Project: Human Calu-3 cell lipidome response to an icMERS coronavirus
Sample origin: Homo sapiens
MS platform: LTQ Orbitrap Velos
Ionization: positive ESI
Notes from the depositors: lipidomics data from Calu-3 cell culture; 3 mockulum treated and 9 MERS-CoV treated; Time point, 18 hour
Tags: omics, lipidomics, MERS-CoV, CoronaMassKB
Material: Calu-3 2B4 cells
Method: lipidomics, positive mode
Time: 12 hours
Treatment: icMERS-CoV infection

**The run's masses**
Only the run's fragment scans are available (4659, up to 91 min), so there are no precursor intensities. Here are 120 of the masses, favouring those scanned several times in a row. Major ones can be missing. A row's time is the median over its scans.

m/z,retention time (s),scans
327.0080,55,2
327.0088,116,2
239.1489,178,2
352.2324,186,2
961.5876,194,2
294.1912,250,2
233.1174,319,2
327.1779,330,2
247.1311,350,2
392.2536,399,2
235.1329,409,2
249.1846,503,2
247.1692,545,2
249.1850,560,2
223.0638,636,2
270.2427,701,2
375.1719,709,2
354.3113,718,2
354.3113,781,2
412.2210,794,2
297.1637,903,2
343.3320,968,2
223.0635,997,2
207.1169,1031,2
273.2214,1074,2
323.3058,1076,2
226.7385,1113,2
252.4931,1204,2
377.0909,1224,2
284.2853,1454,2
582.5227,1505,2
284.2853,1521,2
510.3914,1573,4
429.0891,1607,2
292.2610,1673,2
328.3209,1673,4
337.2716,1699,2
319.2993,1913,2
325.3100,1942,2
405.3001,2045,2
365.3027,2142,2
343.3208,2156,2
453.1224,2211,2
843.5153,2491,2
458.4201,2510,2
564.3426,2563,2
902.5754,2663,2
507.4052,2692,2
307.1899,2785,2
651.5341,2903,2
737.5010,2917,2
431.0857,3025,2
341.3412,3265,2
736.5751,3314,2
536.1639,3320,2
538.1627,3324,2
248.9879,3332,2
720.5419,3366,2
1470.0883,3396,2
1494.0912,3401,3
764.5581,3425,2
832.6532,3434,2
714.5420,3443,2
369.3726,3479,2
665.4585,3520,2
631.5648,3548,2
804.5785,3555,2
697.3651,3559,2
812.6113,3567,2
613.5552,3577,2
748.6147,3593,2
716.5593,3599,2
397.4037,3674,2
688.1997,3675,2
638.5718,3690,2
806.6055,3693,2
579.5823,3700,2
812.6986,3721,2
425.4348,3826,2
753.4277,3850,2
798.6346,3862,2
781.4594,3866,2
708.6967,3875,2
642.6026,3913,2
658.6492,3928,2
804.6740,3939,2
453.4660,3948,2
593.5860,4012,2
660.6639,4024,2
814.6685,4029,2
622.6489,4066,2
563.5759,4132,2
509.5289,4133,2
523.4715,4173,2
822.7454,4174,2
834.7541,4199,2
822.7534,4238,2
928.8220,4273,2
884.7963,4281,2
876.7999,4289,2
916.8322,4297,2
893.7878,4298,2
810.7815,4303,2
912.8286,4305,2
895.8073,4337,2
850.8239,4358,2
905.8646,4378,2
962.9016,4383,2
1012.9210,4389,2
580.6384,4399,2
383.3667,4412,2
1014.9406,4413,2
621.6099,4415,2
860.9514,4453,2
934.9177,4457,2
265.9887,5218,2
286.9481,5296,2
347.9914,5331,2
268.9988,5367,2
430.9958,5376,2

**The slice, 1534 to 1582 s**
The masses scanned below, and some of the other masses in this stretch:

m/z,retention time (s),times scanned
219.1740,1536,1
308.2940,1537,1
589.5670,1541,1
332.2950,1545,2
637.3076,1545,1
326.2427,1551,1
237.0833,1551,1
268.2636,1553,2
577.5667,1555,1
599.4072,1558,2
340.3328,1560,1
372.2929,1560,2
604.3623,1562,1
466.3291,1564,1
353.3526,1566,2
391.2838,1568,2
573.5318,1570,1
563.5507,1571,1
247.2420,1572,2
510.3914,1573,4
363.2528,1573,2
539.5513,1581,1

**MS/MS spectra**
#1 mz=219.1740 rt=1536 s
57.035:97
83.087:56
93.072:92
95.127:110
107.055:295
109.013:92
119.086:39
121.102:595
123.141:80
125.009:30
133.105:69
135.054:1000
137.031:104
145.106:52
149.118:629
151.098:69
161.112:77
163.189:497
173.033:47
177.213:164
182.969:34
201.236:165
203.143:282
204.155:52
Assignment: Tentative composition C15H23O+. This scan alone may not settle the call.

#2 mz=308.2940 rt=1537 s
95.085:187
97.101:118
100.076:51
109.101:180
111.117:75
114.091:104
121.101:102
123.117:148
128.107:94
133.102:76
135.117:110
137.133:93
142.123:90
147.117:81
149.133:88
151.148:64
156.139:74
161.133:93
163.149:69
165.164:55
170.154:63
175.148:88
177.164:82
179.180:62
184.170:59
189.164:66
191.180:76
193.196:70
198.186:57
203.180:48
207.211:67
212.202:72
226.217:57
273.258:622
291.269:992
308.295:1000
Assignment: Likely the lipid FA 20:2 amide (C20H37NO, [M+H]+).
Peak assignments: 308.295 = C20H38NO+ (precursor); 291.269 = C20H35O+ loss of NH3; 273.258 = C20H33+ loss of H2O + NH3; 226.217 = C14H28NO+ loss of C6H10; 212.202 = C13H26NO+ loss of C7H12; 207.211 = C15H27+; 198.186 = C12H24NO+; 193.196 = C14H25+; 191.180 = C14H23+; 184.170 = C11H22NO+; 179.180 = C13H23+; 177.164 = C13H21+; 170.154 = C10H20NO+; 165.164 = C12H21+; 163.149 = C12H19+; 161.133 = C12H17+; 156.139 = C9H18NO+; 151.148 = C11H19+; 149.133 = C11H17+; 147.117 = C11H15+; 142.123 = C8H16NO+; 137.133 = C10H17+; 135.117 = C10H15+; 133.102 = C10H13+; 128.107 = C7H14NO+; 123.117 = C9H15+; 121.101 = C9H13+; 114.091 = C6H12NO+; 111.117 = C8H15+; 109.101 = C8H13+; 100.076 = C5H10NO+; 97.101 = C7H13+; 95.085 = C7H11+

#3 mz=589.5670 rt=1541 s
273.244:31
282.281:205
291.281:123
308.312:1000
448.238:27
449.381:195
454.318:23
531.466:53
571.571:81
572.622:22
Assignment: Tentative composition C38H73N2O2+. This scan alone may not settle the call. Some main peaks are unassigned, so the spectrum may be mixed.

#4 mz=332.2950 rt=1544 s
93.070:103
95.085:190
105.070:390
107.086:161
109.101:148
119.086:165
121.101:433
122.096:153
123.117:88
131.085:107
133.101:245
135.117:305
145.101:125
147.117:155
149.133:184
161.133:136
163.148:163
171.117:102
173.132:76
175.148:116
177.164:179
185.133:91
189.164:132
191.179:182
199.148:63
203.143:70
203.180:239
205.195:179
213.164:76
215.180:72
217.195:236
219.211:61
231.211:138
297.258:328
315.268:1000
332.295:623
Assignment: Tentatively the lipid FA 22:4 amide (C22H37NO, [M+H]+).
Peak assignments: 332.295 = C22H38NO+ (precursor); 315.268 = C22H35O+ loss of NH3; 297.258 = C22H33+ loss of H2O + NH3; 231.211 = C17H27+; 219.211 = C16H27+; 217.195 = C16H25+; 215.180 = C16H23+; 205.195 = C15H25+; 203.180 = C15H23+; 203.143 = C14H19O+; 191.179 = C14H23+; 189.164 = C14H21+; 177.164 = C13H21+; 175.148 = C13H19+; 173.132 = C13H17+; 171.117 = C13H15+; 163.148 = C12H19+; 161.133 = C12H17+; 149.133 = C11H17+; 147.117 = C11H15+; 145.101 = C11H13+; 135.117 = C10H15+; 133.101 = C10H13+; 131.085 = C10H11+; 123.117 = C9H15+; 122.096 = C8H12N+; 121.101 = C9H13+; 119.086 = C9H11+; 109.101 = C8H13+; 107.086 = C8H11+; 105.070 = C8H9+; 95.085 = C7H11+; 93.070 = C7H9+

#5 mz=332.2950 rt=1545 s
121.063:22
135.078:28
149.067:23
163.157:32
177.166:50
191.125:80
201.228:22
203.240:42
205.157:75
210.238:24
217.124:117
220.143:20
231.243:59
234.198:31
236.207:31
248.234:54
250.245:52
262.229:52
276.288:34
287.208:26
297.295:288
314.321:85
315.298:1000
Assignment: Tentative composition C22H38NO+. This scan alone may not settle the call. Some main peaks are unassigned, so the spectrum may be mixed.

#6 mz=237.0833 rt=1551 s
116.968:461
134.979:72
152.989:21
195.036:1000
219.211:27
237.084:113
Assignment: Reads as inorganic or metal-containing ion.

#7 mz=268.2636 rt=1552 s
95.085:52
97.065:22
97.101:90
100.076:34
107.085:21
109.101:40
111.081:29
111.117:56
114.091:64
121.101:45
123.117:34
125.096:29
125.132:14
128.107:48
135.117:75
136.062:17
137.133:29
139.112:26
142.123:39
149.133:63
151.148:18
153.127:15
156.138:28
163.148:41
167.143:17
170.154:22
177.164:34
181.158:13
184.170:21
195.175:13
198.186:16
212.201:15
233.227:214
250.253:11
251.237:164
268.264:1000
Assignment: Tentatively the lipid FA 17:1 amide (C17H33NO, [M+H]+).
Peak assignments: 268.264 = C17H34NO+ (precursor); 251.237 = C17H31O+ loss of NH3; 250.253 = C17H32N+ loss of H2O; 233.227 = C17H29+ loss of H2O + NH3; 212.201 = C13H26NO+ loss of C4H8; 198.186 = C12H24NO+ loss of C5H10; 195.175 = C13H23O+ loss of C4H11N; 184.170 = C11H22NO+ loss of C6H12; 181.158 = C12H21O+ loss of C5H13N; 170.154 = C10H20NO+ loss of C7H14; 167.143 = C11H19O+; 156.138 = C9H18NO+; 153.127 = C10H17O+; 151.148 = C11H19+; 142.123 = C8H16NO+; 139.112 = C9H15O+; 137.133 = C10H17+; 135.117 = C10H15+; 128.107 = C7H14NO+; 125.132 = C9H17+; 125.096 = C8H13O+; 123.117 = C9H15+; 121.101 = C9H13+; 114.091 = C6H12NO+; 111.117 = C8H15+; 111.081 = C7H11O+; 109.101 = C8H13+; 107.085 = C8H11+; 100.076 = C5H10NO+; 97.101 = C7H13+; 97.065 = C6H9O+; 95.085 = C7H11+

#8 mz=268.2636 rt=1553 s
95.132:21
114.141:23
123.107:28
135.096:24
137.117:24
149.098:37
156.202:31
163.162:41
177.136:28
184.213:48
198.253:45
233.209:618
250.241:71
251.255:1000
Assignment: The ion is C17H34NO+. This scan alone may not settle the call. Some main peaks are unassigned, so the spectrum may be mixed.

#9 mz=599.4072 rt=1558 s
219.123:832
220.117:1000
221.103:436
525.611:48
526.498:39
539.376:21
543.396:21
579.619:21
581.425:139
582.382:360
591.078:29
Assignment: Neutral losses: NH3 to 582.382. Ranked ion formulas (unconfirmed): C32H59N2O6S+, score 0.08. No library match.

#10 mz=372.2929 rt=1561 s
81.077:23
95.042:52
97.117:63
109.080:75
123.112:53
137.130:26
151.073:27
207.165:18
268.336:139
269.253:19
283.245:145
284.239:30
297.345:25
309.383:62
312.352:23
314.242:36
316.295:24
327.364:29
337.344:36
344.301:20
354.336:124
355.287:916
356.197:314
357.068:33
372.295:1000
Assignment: The ion is C21H42NO2S+. This scan alone may not settle the call. Some main peaks are unassigned, so the spectrum may be mixed.

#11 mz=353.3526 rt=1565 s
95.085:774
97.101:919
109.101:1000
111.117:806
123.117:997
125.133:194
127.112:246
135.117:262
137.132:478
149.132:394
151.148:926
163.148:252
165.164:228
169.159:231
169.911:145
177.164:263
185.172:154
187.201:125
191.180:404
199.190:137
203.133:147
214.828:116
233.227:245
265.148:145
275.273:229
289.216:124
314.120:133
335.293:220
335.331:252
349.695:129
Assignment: Tentative composition C22H45N2O+. This scan alone may not settle the call.
Peak assignments: 275.273 = C20H35+; 191.180 = C14H23+; 177.164 = C13H21+; 169.159 = C11H21O+; 165.164 = C12H21+; 163.148 = C12H19+; 151.148 = C11H19+; 149.132 = C11H17+; 137.132 = C10H17+; 135.117 = C10H15+; 127.112 = C8H15O+; 125.133 = C9H17+; 123.117 = C9H15+; 111.117 = C8H15+; 109.101 = C8H13+; 97.101 = C7H13+; 95.085 = C7H11+

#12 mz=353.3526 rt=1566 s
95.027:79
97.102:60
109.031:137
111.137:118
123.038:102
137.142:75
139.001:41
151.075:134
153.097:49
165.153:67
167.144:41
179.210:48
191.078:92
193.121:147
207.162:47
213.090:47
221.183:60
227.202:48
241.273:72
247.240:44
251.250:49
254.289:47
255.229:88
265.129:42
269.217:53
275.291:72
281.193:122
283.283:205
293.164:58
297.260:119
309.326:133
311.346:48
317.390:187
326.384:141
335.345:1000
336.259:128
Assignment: Tentative composition C22H45N2O+. This scan alone may not settle the call.

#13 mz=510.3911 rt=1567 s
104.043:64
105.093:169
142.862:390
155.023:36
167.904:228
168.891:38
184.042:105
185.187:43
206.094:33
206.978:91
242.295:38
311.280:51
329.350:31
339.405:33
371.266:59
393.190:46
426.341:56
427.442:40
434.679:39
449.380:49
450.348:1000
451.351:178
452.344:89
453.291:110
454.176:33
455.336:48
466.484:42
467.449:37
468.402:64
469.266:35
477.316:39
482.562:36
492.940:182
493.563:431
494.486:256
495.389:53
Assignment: Tentative composition C26H57NO6P+.

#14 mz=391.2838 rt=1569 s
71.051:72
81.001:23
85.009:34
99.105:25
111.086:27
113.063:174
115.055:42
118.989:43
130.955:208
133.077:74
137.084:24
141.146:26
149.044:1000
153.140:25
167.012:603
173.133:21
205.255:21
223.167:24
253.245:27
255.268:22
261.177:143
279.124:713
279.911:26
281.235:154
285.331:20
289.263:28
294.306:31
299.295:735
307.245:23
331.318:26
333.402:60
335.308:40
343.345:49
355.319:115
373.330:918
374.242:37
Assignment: Tentative composition C24H39O4+. Some main peaks are unassigned, so the spectrum may be mixed.

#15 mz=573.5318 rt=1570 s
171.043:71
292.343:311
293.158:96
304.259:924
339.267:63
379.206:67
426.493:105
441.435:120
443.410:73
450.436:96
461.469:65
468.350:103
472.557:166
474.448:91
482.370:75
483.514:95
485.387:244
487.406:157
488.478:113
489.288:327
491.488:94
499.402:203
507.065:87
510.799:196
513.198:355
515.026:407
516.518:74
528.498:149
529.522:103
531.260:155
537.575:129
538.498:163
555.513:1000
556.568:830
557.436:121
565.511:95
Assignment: The ion is C35H70N2NaO2+. Another ion of the same compound would help confirm this.

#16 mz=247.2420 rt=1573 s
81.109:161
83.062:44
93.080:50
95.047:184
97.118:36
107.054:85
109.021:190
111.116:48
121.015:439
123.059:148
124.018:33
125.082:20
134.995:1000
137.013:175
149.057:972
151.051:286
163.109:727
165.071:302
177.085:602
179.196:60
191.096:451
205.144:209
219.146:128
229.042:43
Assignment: The ion is C18H31+. This scan alone may not settle the call. Some main peaks are unassigned, so the spectrum may be mixed.

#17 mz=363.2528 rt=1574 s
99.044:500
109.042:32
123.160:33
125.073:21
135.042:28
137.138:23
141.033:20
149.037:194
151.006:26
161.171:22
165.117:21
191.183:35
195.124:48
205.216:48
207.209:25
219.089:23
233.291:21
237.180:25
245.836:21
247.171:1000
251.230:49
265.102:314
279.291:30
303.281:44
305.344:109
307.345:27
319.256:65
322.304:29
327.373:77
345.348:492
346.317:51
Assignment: Tentative composition C22H35O4+.

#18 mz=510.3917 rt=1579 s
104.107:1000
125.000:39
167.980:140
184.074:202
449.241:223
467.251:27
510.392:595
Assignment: Tentatively the lipid LPC O-18:0 (C26H56NO6P, [M+H]+).
Peak assignments: 510.392 = C26H57NO6P+ (precursor); 184.074 = C5H15NO4P+; 104.107 = C5H14NO+

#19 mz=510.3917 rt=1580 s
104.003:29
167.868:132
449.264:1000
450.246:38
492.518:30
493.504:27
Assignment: The ion is C26H57NO6P+. This scan alone may not settle the call. Some main peaks are unassigned, so the spectrum may be mixed.

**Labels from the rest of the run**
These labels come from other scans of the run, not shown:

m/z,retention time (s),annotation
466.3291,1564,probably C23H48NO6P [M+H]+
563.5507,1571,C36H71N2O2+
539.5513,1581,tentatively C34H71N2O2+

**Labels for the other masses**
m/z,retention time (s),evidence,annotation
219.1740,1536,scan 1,tentatively C15H23O+
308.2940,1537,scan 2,"likely FA 20:2 amide, C20H37NO [M+H]+"
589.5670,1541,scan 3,tentatively C38H73N2O2+ (the spectrum may be mixed)
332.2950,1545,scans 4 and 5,"tentatively FA 22:4 amide, C22H37NO [M+H]+"
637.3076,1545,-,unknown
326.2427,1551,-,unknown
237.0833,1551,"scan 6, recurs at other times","probably an inorganic or metal-containing ion (perhaps background, or a peak's tail)"
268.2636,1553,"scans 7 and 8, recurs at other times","tentatively FA 17:1 amide, C17H33NO [M+H]+, usually a lab contaminant (perhaps background, or a peak's tail)"
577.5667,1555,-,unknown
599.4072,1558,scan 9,unknown
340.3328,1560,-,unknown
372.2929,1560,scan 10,probably C21H42NO2S+ (the spectrum may be mixed)
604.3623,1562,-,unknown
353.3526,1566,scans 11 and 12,tentatively C22H45N2O+
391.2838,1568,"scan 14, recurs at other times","tentatively C24H39O4+ (the spectrum may be mixed) (perhaps background, or a peak's tail)"
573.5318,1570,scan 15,probably C35H70N2NaO2+
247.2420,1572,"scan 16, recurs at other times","probably C18H31+ (the spectrum may be mixed) (perhaps background, or a peak's tail)"
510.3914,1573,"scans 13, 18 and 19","tentatively LPC O-18:0, C26H56NO6P [M+H]+"
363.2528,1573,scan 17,tentatively C22H35O4+